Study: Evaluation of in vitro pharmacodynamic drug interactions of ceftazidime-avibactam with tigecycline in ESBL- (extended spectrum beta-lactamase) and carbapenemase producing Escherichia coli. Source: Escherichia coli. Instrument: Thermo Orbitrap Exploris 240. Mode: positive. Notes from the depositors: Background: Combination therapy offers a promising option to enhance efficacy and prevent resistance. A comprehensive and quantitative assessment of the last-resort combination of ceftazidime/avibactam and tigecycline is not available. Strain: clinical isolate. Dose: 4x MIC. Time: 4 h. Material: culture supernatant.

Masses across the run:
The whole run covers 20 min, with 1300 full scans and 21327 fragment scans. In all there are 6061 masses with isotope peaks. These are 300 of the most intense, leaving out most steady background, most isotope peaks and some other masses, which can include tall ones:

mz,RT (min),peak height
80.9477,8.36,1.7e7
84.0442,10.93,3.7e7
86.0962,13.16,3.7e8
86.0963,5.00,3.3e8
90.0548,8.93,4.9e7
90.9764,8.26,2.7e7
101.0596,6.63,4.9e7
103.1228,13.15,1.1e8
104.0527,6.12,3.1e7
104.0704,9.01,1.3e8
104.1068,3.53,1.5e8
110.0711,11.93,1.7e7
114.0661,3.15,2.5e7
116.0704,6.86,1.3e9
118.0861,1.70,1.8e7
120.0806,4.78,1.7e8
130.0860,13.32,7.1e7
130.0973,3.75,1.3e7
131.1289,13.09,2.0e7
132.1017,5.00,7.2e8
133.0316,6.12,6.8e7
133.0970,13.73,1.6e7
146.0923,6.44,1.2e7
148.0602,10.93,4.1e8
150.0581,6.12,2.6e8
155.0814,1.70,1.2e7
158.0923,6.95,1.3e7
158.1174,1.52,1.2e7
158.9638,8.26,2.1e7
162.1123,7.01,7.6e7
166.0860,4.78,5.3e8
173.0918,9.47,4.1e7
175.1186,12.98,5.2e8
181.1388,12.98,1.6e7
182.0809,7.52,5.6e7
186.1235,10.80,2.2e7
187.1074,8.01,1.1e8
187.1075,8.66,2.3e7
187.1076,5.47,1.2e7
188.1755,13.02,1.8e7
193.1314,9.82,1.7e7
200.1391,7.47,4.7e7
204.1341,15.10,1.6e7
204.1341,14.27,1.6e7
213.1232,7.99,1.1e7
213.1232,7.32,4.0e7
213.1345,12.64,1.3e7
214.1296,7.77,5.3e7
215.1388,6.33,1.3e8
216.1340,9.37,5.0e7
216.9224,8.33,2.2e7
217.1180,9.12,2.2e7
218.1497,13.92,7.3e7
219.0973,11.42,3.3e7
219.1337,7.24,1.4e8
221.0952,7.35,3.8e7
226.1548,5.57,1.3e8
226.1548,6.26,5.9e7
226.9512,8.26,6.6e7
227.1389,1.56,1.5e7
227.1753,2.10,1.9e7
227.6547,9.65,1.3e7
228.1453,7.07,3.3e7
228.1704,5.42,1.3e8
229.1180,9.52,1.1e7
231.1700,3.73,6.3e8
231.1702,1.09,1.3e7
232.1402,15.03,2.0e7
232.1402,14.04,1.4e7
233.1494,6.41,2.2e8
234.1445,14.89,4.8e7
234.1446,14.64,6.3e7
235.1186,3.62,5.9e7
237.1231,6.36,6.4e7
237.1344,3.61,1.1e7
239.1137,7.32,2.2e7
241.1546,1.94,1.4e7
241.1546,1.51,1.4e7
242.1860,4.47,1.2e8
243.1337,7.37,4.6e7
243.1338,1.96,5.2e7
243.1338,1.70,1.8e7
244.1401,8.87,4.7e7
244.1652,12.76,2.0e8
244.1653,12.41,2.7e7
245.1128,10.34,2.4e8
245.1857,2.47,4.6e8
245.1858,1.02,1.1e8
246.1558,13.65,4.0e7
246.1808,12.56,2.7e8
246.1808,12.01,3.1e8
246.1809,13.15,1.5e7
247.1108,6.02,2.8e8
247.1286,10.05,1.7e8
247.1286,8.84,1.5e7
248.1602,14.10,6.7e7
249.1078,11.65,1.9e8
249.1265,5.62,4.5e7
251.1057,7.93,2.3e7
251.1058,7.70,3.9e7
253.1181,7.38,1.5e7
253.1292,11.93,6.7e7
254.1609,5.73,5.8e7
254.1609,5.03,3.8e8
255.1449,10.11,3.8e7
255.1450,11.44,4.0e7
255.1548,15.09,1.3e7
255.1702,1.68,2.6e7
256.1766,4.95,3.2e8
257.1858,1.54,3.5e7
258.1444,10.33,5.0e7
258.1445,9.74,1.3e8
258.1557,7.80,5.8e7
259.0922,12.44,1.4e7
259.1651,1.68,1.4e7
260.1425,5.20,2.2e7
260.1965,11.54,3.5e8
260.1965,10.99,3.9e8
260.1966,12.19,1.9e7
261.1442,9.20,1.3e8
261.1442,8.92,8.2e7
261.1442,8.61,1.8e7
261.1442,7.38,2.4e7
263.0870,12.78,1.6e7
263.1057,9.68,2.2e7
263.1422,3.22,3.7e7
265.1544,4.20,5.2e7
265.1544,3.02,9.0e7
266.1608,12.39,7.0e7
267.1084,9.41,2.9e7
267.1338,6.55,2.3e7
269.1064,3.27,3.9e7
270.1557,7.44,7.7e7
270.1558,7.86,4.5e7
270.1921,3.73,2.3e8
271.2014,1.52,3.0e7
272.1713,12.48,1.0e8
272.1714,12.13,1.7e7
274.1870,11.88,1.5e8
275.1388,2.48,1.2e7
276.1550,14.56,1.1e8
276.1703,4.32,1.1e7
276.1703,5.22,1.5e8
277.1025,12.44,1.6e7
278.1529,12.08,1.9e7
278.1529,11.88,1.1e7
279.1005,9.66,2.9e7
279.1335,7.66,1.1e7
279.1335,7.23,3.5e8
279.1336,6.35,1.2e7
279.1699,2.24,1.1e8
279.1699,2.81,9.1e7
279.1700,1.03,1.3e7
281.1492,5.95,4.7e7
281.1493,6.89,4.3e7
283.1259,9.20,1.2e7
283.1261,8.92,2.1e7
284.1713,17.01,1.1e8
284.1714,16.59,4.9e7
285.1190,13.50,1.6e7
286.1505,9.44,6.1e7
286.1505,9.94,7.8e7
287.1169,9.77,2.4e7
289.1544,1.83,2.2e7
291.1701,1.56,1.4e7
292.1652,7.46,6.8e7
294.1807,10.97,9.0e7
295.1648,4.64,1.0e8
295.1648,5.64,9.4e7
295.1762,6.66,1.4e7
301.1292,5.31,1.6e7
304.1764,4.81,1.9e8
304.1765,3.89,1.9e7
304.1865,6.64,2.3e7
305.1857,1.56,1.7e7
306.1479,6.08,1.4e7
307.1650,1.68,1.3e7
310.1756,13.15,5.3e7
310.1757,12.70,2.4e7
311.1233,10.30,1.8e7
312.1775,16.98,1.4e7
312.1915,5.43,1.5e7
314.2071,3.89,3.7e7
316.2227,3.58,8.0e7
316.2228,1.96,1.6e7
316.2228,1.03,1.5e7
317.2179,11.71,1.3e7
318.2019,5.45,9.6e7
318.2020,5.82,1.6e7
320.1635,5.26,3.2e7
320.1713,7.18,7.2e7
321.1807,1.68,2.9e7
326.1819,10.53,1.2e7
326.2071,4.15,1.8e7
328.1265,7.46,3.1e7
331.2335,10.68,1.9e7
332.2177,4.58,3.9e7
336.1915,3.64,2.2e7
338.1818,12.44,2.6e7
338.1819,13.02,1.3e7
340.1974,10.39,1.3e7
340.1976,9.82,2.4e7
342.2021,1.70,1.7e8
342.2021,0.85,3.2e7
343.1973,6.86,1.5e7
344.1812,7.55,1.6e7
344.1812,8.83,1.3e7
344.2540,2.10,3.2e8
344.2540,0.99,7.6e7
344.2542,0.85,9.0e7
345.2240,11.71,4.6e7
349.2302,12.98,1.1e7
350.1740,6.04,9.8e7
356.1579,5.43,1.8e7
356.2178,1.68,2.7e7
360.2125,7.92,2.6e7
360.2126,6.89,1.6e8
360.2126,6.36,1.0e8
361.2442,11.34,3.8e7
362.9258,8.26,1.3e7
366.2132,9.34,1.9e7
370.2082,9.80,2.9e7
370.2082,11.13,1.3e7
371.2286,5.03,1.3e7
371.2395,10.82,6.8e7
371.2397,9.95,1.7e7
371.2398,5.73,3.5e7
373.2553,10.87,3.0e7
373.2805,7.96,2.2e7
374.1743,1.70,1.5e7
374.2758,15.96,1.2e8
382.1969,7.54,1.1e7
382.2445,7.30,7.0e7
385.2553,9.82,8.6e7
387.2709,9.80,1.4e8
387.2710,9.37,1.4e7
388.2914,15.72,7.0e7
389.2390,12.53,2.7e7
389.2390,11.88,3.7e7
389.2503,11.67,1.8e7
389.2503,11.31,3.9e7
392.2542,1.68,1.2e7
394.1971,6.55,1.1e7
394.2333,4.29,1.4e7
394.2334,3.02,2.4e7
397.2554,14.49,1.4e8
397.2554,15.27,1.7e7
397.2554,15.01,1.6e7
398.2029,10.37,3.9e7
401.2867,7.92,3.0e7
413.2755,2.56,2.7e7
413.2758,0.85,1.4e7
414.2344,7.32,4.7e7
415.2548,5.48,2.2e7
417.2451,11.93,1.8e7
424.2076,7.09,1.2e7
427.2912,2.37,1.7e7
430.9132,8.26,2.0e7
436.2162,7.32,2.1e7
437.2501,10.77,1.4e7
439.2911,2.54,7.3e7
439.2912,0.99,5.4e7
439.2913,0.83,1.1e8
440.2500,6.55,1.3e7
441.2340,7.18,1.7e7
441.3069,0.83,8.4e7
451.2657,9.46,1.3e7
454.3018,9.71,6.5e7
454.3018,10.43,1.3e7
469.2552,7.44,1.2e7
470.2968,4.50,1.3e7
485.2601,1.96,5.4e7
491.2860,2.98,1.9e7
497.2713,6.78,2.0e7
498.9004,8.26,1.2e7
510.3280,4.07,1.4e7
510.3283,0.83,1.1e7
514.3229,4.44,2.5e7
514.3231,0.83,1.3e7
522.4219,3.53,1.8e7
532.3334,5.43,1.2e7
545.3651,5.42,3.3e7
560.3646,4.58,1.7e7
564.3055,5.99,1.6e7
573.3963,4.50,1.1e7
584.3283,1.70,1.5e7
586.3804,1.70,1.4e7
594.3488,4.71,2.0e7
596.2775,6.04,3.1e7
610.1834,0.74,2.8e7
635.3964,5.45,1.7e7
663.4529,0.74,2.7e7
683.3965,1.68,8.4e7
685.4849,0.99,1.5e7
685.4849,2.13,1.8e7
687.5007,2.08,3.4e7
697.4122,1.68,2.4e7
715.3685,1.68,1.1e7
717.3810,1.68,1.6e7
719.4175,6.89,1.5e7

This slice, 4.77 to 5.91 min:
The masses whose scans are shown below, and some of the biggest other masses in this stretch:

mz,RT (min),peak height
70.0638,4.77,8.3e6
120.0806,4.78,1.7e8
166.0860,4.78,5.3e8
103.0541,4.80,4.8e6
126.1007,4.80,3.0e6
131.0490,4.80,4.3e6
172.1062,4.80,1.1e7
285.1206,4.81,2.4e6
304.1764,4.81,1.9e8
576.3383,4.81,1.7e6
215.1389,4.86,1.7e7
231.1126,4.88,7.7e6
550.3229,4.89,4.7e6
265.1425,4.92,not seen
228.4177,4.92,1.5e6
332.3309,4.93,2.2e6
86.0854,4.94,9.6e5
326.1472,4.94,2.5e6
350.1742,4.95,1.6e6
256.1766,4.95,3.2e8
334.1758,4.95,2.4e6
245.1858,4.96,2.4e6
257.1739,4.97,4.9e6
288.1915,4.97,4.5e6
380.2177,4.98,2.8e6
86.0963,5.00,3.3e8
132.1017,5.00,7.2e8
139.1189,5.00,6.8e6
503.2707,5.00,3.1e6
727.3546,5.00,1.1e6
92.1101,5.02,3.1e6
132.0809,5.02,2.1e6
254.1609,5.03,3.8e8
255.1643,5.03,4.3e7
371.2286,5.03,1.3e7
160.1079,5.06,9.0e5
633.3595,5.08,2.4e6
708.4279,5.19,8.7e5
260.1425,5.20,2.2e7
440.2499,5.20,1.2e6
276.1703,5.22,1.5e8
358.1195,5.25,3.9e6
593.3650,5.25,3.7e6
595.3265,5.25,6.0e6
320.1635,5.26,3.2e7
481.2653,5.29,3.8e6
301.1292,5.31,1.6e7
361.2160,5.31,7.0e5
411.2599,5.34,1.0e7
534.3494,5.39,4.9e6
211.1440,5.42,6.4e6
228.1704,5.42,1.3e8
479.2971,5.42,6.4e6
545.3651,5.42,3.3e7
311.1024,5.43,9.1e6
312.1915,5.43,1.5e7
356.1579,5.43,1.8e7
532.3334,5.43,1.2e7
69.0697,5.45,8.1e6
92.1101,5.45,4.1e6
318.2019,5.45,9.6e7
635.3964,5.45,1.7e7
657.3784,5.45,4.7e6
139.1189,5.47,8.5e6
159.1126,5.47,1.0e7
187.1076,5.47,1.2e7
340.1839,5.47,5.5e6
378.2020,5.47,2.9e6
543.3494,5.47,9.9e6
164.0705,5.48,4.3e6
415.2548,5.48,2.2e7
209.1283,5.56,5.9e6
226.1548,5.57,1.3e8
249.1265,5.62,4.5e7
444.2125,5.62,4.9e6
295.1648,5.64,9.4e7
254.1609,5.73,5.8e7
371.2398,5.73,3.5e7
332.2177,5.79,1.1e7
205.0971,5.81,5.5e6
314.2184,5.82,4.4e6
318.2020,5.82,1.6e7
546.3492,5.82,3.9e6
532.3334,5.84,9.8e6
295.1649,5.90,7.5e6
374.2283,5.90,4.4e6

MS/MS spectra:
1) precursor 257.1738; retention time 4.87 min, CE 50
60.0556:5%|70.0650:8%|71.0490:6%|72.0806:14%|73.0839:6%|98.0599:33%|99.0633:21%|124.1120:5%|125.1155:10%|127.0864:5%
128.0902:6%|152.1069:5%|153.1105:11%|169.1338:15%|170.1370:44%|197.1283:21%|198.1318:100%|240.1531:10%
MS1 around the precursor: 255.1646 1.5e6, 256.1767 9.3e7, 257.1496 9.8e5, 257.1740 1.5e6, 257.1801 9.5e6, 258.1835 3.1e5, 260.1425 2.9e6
Fragments with one fitting formula: 124.1120 C8H14N+, 72.0806 C4H10N+, 71.0490 C4H7O+, 70.0650 C4H8N+. The spectrum may be mixed.

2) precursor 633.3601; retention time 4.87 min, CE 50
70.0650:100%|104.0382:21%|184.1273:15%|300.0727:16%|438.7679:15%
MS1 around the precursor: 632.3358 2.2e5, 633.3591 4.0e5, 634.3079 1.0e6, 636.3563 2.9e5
Likely formula C31H48N6O8 ([M+H]+, ion C31H49N6O8+). A better scan would help confirm this.
Annotated peaks: 70.0650: C4H8N+ | 300.0727: C13H10N5O4+

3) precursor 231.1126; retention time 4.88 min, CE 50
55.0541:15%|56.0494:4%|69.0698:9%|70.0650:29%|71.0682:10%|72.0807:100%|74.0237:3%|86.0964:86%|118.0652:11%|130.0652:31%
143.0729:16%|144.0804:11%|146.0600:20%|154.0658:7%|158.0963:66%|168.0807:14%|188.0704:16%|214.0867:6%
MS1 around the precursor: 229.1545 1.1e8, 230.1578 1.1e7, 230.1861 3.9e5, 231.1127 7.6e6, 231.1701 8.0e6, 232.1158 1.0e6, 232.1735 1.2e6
[M+H]+ of C13H14N2O2, probably Tetrahydroharman-3-carboxylic acid, CC1NC(C(=O)O)Cc2c1[nH]c1ccccc21. The spectrum may be mixed.
Annotated peaks: 55.0541: C4H7+ (loss of C9H8N2O2) | 69.0698: C5H9+ (loss of C8H6N2O2) | 70.0650: C4H8N+ (loss of C9H7NO2) | 72.0807: C4H10N+ (loss of C9H5NO2) | 118.0652: C8H8N+ (loss of C5H7NO2) | 130.0652: C9H8N+ indolylmethyl (quinolinium) | 143.0729: C10H9N+• | 144.0804: C10H10N+ (loss of C3H5NO2) | 146.0600: C9H8NO+ (loss of C4H7NO) | 154.0658: C11H8N+ (loss of C2H7NO2) | 158.0963: C11H12N+ (loss of C2H3NO2) | 168.0807: C12H10N+ (loss of CH5NO2) | 188.0704: C11H10NO2+ (loss of C2H5N) | 214.0867: C13H12NO2+ (loss of NH3)
Possible structures for C13H14N2O2 [M+H]+ (probability): 0.76 Tetrahydroharman-3-carboxylic acid, CC1NC(C(=O)O)Cc2c1[nH]c1ccccc21 | 0.04 CC1c2c([nH]c3ccccc23)CNC1C(=O)O | 0.20 none of these

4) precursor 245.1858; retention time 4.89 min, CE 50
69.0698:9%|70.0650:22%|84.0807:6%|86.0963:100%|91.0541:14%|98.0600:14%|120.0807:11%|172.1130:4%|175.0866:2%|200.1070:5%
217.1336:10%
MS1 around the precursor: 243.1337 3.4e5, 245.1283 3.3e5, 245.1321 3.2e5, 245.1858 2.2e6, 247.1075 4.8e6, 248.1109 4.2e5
[M+H]+ of C12H24N2O3; a weak lead is H-Leu-Ile-OH, CCC(C)C(NC(=O)C(N)CC(C)C)C(=O)O or something close to it.
Annotated peaks: 69.0698: C5H9+ (loss of C7H16N2O3) | 70.0650: C4H8N+ (loss of C8H17NO3) | 84.0807: C5H10N+ (loss of C7H15NO3) | 86.0963: C5H12N+ (loss of C7H13NO3) | 91.0541: C7H7+ | 98.0600: C5H8NO+ (loss of C7H17NO2) | 120.0807: C8H10N+

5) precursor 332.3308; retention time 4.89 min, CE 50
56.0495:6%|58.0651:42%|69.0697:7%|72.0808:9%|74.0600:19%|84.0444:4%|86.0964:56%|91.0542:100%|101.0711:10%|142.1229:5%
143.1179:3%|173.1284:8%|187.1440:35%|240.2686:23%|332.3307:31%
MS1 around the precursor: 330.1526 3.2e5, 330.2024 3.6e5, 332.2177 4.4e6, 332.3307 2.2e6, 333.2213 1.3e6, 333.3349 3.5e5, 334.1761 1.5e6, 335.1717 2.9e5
[M]+ of C23H42N; probably Benzyl-dimethyl-tetradecylammonium, CCCCCCCCCCCCCC[N+](C)(C)Cc1ccccc1 or a near isomer. Likely class: Benzene and substituted derivatives. The spectrum may be mixed.
Annotated peaks: 56.0495: C3H6N+ | 58.0651: C3H8N+ | 69.0697: C5H9+ | 72.0808: C4H10N+ | 86.0964: C5H12N+ | 91.0542: C7H7+ | 240.2686: C16H34N+ (loss of C7H8) | 332.3307: C23H42N+ precursor

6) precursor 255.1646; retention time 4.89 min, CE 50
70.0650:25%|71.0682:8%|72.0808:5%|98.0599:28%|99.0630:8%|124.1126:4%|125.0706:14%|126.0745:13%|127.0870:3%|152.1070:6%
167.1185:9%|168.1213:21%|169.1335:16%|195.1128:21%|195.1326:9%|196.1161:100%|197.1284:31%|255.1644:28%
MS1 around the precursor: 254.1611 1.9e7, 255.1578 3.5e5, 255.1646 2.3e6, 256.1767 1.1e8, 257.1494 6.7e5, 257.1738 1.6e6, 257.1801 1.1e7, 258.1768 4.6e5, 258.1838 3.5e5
Ion formula C11H20N5O2+; adduct and structure open. Likely class: Carboxylic acids and derivatives. The selected precursor is its M+1 isotope peak.

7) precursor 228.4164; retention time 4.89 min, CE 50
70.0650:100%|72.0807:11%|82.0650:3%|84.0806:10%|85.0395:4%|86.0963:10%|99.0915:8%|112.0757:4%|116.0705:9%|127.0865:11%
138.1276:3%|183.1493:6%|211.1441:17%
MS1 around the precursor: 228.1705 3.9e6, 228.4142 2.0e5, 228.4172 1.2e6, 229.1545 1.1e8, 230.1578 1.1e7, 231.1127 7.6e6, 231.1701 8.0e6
Unassigned. The spectrum may be mixed.

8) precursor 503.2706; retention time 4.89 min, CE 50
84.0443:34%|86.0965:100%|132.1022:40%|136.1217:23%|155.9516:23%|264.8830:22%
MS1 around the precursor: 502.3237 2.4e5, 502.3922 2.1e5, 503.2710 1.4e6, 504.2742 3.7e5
Best ion formula, uncertain: C22H39N4O9+.
Annotated peaks: 84.0443: C4H6NO+ | 86.0965: C5H12N+ | 132.1022: C6H14NO2+

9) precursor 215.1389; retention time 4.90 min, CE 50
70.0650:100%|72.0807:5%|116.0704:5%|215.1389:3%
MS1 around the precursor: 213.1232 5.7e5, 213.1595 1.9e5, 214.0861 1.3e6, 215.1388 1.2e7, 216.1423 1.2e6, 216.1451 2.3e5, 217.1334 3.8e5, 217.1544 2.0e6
[M+H]+ of C10H18N2O3; probably H-Pro-Val-OH, CC(C)C(NC(=O)C1CCCN1)C(=O)O or a near isomer. Likely class: Carboxylic acids and derivatives.
Annotated peaks: 70.0650: C4H8N+ (loss of C6H11NO3) | 72.0807: C4H10N+ (loss of C6H9NO3) | 116.0704: C5H10NO2+ (loss of C5H9NO) | 215.1389: C10H19N2O3+ precursor

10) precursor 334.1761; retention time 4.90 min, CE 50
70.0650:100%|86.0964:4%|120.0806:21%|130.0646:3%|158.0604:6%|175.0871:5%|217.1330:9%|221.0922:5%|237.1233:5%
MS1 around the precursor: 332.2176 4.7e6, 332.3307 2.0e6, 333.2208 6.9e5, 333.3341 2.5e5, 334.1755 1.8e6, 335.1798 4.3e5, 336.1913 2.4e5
[M+H]+ of C17H23N3O4; a weak lead is Pro-Phe-Ala, CC(NC(=O)C(Cc1ccccc1)NC(=O)C1CCCN1)C(=O)O or something close to it.
Annotated peaks: 70.0650: C4H8N+ | 86.0964: C5H12N+ | 120.0806: C8H10N+ | 158.0604: C10H8NO+ (loss of C7H16N2O3) | 175.0871: C10H11N2O+ (loss of C7H13NO3) | 217.1330: C13H17N2O+ (loss of C4H7NO3) | 221.0922: C11H13N2O3+ (loss of C6H11NO) | 237.1233: C12H17N2O3+ (loss of C5H7NO)

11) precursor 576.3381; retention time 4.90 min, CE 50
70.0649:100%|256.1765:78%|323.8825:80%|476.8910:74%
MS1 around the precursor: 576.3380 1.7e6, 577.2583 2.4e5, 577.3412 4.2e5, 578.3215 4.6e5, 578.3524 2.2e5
Likely formula C29H45N5O7 ([M+H]+, ion C29H46N5O7+). A better scan would help confirm this.
Annotated peaks: 70.0649: C4H8N+ | 256.1765: C11H22N5O2+

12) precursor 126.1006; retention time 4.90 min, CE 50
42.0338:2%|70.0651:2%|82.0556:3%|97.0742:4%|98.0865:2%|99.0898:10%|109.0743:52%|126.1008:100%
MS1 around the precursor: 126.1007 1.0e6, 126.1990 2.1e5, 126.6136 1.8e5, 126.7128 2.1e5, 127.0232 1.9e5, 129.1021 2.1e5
Mass differences fit NH3 to 109.0743, HCN to 99.0898.

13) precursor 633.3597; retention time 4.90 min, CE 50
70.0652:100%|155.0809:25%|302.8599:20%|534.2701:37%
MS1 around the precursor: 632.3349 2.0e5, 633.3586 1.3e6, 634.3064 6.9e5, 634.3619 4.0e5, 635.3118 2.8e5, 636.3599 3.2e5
Likely formula C31H48N6O8 ([M+H]+, ion C31H49N6O8+). A better scan would help confirm this.
Annotated peaks: 70.0652: C4H8N+ | 155.0809: C7H11N2O2+ | 534.2701: C29H36N5O5+

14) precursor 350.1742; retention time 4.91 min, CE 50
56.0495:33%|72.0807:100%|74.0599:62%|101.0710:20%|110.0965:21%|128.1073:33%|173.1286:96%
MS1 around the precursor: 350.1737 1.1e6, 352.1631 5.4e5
[M+H]+ of C14H27N3O5S; a weak lead is Thr-Val-Met, CSCCC(NC(=O)C(NC(=O)C(N)C(C)O)C(C)C)C(=O)O or something close to it. Likely class: Carboxylic acids and derivatives.
Annotated peaks: 56.0495: C3H6N+ | 72.0807: C4H10N+ | 74.0599: C3H8NO+ | 101.0710: C4H9N2O+ | 110.0965: C7H12N+ | 128.1073: C7H14NO+ | 173.1286: C8H17N2O2+ (loss of C6H11NO3S)

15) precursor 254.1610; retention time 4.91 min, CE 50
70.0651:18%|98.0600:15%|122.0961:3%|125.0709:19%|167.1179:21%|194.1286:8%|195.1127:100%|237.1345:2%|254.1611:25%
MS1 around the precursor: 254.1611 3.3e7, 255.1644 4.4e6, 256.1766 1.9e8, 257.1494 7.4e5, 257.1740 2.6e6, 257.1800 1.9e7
[M+H]+ of C11H19N5O2; a weak lead is Verpacamide A, NC(N)=NCCCC1NC(=O)C2CCCN2C1=O or something close to it.
Annotated peaks: 70.0651: C4H8N+ (loss of C7H12N4O2) | 98.0600: C5H8NO+ (loss of C6H12N4O) | 125.0709: C6H9N2O+ (loss of C5H11N3O) | 167.1179: C9H15N2O+ (loss of C2H5N3O) | 194.1286: C10H16N3O+ (loss of CH4N2O) | 195.1127: C10H15N2O2+ (loss of CH5N3) | 254.1611: C11H20N5O2+ precursor

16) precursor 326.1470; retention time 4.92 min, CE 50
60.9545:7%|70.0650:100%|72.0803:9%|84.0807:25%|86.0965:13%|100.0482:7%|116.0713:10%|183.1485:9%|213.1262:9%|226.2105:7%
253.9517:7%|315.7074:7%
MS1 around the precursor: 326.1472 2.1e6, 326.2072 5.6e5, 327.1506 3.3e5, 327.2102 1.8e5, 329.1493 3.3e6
Likely formula C13H25N3O4 ([M+K]+, ion C13H25KN3O4+). This ion alone may not settle the call.
Annotated peaks: 70.0650: C4H8N+ | 72.0803: C4H10N+ | 84.0807: C5H10N+ | 86.0965: C5H12N+ | 116.0713: C5H10NO2+ | 183.1485: C10H19N2O+ (loss of C3H6KNO3)

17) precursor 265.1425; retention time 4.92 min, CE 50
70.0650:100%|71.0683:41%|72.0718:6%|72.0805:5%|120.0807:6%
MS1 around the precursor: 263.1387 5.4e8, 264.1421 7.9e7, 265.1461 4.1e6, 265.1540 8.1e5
Fragments with one fitting formula: 120.0807 C8H10N+, 70.0650 C4H8N+. Often a marker: 70.0650 (proline immonium); isomers are possible.

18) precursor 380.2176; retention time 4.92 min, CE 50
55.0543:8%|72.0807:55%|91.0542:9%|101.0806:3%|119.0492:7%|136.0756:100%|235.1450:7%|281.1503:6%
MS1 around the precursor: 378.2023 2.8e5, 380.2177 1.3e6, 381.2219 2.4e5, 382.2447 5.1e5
Likely formula C19H29N3O5 ([M+H]+, ion C19H30N3O5+).
Annotated peaks: 55.0543: C4H7+ | 72.0807: C4H10N+ | 91.0542: C7H7+ | 119.0492: C8H7O+ | 136.0756: C8H10NO+ | 281.1503: C14H21N2O4+ (loss of C5H9NO)
Possible structures for C19H29N3O5 [M+H]+ (probability): 0.23 Val-tyr-val, CC(C)C(N)C(=O)NC(Cc1ccc(O)cc1)C(=O)NC(C(=O)O)C(C)C | 0.07 Tyr-Val-Val, CC(C)C(NC(=O)C(NC(=O)C(N)Cc1ccc(O)cc1)C(C)C)C(=O)O | 0.70 none of these

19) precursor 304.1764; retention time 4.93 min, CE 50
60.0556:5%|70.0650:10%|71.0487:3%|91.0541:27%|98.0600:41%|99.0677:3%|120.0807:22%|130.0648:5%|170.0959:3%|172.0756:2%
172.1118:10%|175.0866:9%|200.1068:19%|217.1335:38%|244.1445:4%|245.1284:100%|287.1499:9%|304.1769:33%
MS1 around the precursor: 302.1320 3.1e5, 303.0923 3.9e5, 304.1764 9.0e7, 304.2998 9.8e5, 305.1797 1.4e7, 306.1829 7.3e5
[M+H]+ of C15H21N5O2; probably N=C(N)NCCCC1NC(=O)C(Cc2ccccc2)NC1=O or a near isomer. Likely class: Carboxylic acids and derivatives.
Annotated peaks: 70.0650: C4H8N+ | 91.0541: C7H7+ | 98.0600: C5H8NO+ | 120.0807: C8H10N+ (loss of C7H12N4O2) | 130.0648: C9H8N+ (loss of C6H14N4O2) | 172.1118: C12H14N+ (loss of C3H8N4O2) | 175.0866: C10H11N2O+ (loss of C5H11N3O) | 200.1068: C13H14NO+ (loss of C2H8N4O) | 217.1335: C13H17N2O+ (loss of C2H5N3O) | 244.1445: C14H18N3O+ (loss of CH4N2O) | 245.1284: C14H17N2O2+ (loss of CH5N3) | 287.1499: C15H19N4O2+ (loss of NH3) | 304.1769: C15H22N5O2+ precursor

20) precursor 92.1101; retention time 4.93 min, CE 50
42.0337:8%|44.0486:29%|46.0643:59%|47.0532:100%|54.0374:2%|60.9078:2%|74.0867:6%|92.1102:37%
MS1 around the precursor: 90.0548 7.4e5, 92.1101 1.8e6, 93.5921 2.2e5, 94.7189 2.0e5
Mass differences fit C2H7N to 47.0532.

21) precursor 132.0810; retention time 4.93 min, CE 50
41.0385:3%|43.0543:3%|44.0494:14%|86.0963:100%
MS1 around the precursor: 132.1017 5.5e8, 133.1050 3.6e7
Best ion formula, uncertain: C9H10N+. Some main peaks are unassigned, so the spectrum may be mixed. The spectrum may be mixed.

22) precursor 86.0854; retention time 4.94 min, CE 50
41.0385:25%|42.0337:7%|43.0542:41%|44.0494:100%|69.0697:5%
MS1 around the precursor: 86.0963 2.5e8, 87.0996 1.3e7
Fragments with one fitting formula: 44.0494 C2H6N+, 43.0542 C3H7+, 42.0337 C2H4N+, 41.0385 C3H5+. The spectrum may be mixed.

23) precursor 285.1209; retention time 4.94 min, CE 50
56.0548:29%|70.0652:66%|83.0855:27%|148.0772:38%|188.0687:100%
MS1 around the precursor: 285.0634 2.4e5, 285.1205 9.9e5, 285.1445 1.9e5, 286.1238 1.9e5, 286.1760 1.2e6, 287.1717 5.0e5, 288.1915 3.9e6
Likely formula C14H18N2O3 ([M+Na]+, ion C14H18N2NaO3+). A better scan would help confirm this.
Annotated peaks: 70.0652: C4H8N+ | 83.0855: C6H11+ | 188.0687: C9H11NNaO2+ (loss of C5H7NO)

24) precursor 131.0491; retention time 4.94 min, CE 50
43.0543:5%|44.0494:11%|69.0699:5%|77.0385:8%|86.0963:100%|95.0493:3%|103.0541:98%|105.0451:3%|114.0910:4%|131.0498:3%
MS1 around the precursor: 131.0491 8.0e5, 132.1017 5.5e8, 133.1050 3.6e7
Mass differences fit CO to 103.0541. Fragments with one fitting formula: 103.0541 C8H7+, 77.0385 C6H5+, 69.0699 C5H9+.

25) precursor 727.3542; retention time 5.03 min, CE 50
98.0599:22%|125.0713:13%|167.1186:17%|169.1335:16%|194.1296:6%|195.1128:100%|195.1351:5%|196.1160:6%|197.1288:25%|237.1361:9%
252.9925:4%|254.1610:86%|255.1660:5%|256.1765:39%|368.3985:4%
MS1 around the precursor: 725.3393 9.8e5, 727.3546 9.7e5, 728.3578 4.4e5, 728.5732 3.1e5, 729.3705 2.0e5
Fragments with one fitting formula: 169.1335 C9H17N2O+, 98.0599 C5H8NO+.

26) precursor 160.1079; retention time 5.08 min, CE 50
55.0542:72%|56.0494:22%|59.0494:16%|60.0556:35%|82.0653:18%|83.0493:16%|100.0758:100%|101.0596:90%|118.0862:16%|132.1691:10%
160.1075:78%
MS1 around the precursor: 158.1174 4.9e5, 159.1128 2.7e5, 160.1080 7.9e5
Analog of 4-guanidinobutanoic acid (NC(N)=NCCCC(=O)O); mass difference +14.0157, +CH2. (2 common, 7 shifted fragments) Ion C6H14N3O2+, neutral C6H13N3O2. The formula is firmer than the structure.
Annotated peaks: 55.0542: C4H7+ (loss of C2H7N3O2) | 56.0494: C3H6N+ (loss of C3H8N2O2) | 59.0494: C3H7O+ (loss of C3H7N3O) | 82.0653: C5H8N+ (loss of CH6N2O2) | 83.0493: C5H7O+ (loss of CH7N3O) | 100.0758: C5H10NO+ (loss of CH4N2O) | 101.0596: C5H9O2+ (loss of CH5N3) | 118.0862: C5H12NO2+ (loss of CH2N2) | 160.1075: C6H14N3O2+ precursor

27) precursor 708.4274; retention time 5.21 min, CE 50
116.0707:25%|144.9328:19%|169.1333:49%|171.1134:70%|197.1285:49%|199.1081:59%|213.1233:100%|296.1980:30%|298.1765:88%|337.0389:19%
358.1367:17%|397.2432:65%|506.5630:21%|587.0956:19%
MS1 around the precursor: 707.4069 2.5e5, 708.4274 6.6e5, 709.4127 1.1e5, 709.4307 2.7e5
Likely formula C34H57N7O9 ([M+H]+, ion C34H58N7O9+). Likely class: Polypeptides.
Annotated peaks: 116.0707: C5H10NO2+ | 169.1333: C9H17N2O+ | 171.1134: C8H15N2O2+ | 197.1285: C10H17N2O2+ | 199.1081: C9H15N2O3+ | 213.1233: C10H17N2O3+ | 296.1980: C17H28O4+• | 358.1367: C15H22N2O8+•
Possible structures for C34H57N7O9 [M+H]+ (probability): 0.45 CC(C)C(NC(=O)C(NC(=O)C1CCCN1C(=O)C(N)C(C)O)C(C)C)C(=O)NC(C(=O)N1CCCC1C(=O)N1CCCC1C(=O)O)C(C)C | 0.55 none of these

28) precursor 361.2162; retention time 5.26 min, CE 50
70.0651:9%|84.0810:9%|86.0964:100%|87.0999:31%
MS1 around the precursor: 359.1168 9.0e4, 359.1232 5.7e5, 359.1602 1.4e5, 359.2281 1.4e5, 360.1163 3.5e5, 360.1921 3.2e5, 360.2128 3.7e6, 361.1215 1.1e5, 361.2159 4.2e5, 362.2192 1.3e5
Likely formula C16H29N3O6 ([M+H]+, ion C16H30N3O6+). The selected precursor is its M+1 isotope peak.

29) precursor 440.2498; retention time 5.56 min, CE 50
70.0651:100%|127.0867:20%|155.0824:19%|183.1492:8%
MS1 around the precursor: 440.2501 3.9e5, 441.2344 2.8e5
Best ion formula, uncertain: C20H34N5O6+.
Annotated peaks: 70.0651: C4H8N+ | 127.0867: C6H11N2O+ | 183.1492: C10H19N2O+

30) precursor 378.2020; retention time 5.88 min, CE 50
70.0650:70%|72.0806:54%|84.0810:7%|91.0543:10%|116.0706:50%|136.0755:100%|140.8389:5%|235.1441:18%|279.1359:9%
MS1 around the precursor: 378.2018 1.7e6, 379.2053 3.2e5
Likely formula C19H27N3O5 ([M+H]+, ion C19H28N3O5+). Likely class: Carboxylic acids and derivatives.
Annotated peaks: 70.0650: C4H8N+ | 72.0806: C4H10N+ | 84.0810: C5H10N+ | 91.0543: C7H7+ | 116.0706: C5H10NO2+ | 136.0755: C8H10NO+ | 235.1441: C13H19N2O2+ (loss of C6H9NO3)
Possible structures for C19H27N3O5 [M+H]+ (probability): 0.27 Val-Tyr-Pro, CC(C)C(N)C(=O)NC(Cc1ccc(O)cc1)C(=O)N1CCCC1C(=O)O | 0.20 Tyr-Val-Pro, CC(C)C(NC(=O)C(N)Cc1ccc(O)cc1)C(=O)N1CCCC1C(=O)O | 0.53 none of these

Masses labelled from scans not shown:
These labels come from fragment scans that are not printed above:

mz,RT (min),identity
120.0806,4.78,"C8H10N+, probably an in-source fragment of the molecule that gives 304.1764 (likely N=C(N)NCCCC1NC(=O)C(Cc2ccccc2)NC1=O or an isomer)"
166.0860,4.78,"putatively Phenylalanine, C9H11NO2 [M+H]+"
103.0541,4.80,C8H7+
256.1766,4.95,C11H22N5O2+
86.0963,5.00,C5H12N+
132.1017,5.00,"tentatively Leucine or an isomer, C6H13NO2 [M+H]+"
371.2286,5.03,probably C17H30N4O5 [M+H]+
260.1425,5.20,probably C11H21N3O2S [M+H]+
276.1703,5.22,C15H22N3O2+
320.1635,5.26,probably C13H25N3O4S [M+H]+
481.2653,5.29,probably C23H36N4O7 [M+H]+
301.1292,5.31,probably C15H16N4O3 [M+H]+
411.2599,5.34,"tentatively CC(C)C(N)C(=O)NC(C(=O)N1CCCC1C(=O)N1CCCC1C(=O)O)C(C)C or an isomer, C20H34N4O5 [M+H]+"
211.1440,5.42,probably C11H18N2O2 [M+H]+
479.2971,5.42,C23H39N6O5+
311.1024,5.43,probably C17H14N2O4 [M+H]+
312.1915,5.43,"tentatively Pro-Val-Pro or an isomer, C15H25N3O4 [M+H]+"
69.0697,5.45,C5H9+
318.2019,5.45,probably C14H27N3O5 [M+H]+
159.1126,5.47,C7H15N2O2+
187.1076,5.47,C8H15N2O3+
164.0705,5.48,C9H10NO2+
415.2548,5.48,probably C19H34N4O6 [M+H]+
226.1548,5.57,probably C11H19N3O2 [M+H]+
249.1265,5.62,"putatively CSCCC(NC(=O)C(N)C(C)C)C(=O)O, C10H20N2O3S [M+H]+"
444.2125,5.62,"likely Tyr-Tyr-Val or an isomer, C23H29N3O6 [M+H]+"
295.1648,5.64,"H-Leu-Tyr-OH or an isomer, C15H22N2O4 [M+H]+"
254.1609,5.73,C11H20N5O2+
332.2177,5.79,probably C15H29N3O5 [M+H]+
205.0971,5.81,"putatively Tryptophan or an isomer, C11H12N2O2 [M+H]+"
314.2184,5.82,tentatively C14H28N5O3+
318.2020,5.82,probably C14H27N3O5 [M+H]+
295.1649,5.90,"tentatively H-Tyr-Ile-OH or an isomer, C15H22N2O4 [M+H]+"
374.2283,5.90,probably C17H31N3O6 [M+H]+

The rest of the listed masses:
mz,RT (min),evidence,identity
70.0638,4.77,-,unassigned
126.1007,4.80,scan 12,unassigned
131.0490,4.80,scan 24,unassigned
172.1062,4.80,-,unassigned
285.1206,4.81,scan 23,probably C14H18N2O3 [M+Na]+
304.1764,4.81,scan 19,"likely N=C(N)NCCCC1NC(=O)C(Cc2ccccc2)NC1=O or an isomer, C15H21N5O2 [M+H]+"
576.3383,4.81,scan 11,probably C29H45N5O7 [M+H]+
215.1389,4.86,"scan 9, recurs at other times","likely H-Pro-Val-OH or an isomer, C10H18N2O3 [M+H]+ (perhaps background, or a peak's tail)"
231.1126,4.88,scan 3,"likely Tetrahydroharman-3-carboxylic acid, C13H14N2O2 [M+H]+ (the spectrum may be mixed)"
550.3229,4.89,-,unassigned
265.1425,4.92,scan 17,unassigned
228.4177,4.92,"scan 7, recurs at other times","unassigned (perhaps background, or a peak's tail)"
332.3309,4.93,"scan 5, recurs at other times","likely Benzyl-dimethyl-tetradecylammonium or an isomer, C23H42N [M]+ (the spectrum may be mixed), usually a lab contaminant (perhaps background, or a peak's tail)"
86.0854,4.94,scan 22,unassigned
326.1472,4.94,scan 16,probably C13H25N3O4 [M+K]+
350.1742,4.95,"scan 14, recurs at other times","tentatively Thr-Val-Met or an isomer, C14H27N3O5S [M+H]+ (perhaps background, or a peak's tail)"
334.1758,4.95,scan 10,"tentatively Pro-Phe-Ala or an isomer, C17H23N3O4 [M+H]+"
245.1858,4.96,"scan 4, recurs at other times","tentatively H-Leu-Ile-OH or an isomer, C12H24N2O3 [M+H]+ (perhaps background, or a peak's tail)"
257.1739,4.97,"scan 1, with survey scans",probably an isotope peak of 256.1766
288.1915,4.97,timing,probably [M+H]+ of the molecule that gives 326.1472 (C13H25N3O4)
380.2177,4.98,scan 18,probably C19H29N3O5 [M+H]+
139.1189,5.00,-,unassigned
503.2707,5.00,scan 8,tentatively C22H39N4O9+
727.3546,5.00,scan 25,unassigned
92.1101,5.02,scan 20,unassigned
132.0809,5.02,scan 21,tentatively C9H10N+ (the spectrum may be mixed)
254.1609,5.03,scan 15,"tentatively Verpacamide A or an isomer, C11H19N5O2 [M+H]+"
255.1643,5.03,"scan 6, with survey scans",probably an isotope peak of 254.1609
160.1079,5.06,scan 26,C6H14N3O2+
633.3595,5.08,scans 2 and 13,probably C31H48N6O8 [M+H]+
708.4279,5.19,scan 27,probably C34H57N7O9 [M+H]+
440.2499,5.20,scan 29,tentatively C20H34N5O6+
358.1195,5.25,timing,probably [M+K]+ of the molecule that gives 320.1635 (C13H25N3O4S)
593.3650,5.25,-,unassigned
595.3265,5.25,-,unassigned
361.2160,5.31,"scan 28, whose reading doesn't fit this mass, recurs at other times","unassigned (perhaps background, or a peak's tail)"
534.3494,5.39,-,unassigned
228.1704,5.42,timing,probably [M+NH4]+ of the molecule that gives 211.1440 (C11H18N2O2)
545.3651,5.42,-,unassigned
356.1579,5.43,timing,probably [M+K]+ of the molecule that gives 318.2019 (C14H27N3O5)
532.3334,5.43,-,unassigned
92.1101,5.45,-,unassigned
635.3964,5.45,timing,probably [2M+H]+ of the molecule that gives 318.2019 (C14H27N3O5)
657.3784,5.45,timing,probably [2M+Na]+ of the molecule that gives 318.2019 (C14H27N3O5)
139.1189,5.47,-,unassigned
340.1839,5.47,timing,probably [M+Na]+ of the molecule that gives 318.2019 (C14H27N3O5)
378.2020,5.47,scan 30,probably C19H27N3O5 [M+H]+
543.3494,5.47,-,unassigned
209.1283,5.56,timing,probably [M+H-NH3]+ of the molecule that gives 226.1548 (C11H19N3O2)
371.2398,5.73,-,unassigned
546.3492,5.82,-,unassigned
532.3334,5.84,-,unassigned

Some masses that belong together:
- At 4.81 min, 2 masses probably come from one molecule, likely N=C(N)NCCCC1NC(=O)C(Cc2ccccc2)NC1=O or an isomer (C15H21N5O2): 304.1764 [M+H]+ and 120.0806 fragment.
- At 4.94 min, 2 masses probably come from one molecule, C13H25N3O4: 326.1472 [M+K]+ and 288.1915 [M+H]+.
- At 5.26 min, 2 masses probably come from one molecule, C13H25N3O4S: 320.1635 [M+H]+ and 358.1195 [M+K]+.
- At 5.42 min, 2 masses probably come from one molecule, C11H18N2O2: 211.1440 [M+H]+ and 228.1704 [M+NH4]+.
- At 5.45 min, 5 masses probably come from one molecule, C14H27N3O5: 318.2019 [M+H]+, 340.1839 [M+Na]+, 356.1579 [M+K]+, 635.3964 [2M+H]+ and 657.3784 [2M+Na]+.
- At 5.57 min, 2 masses probably come from one molecule, C11H19N3O2: 226.1548 [M+H]+ and 209.1283 [M+H-NH3]+.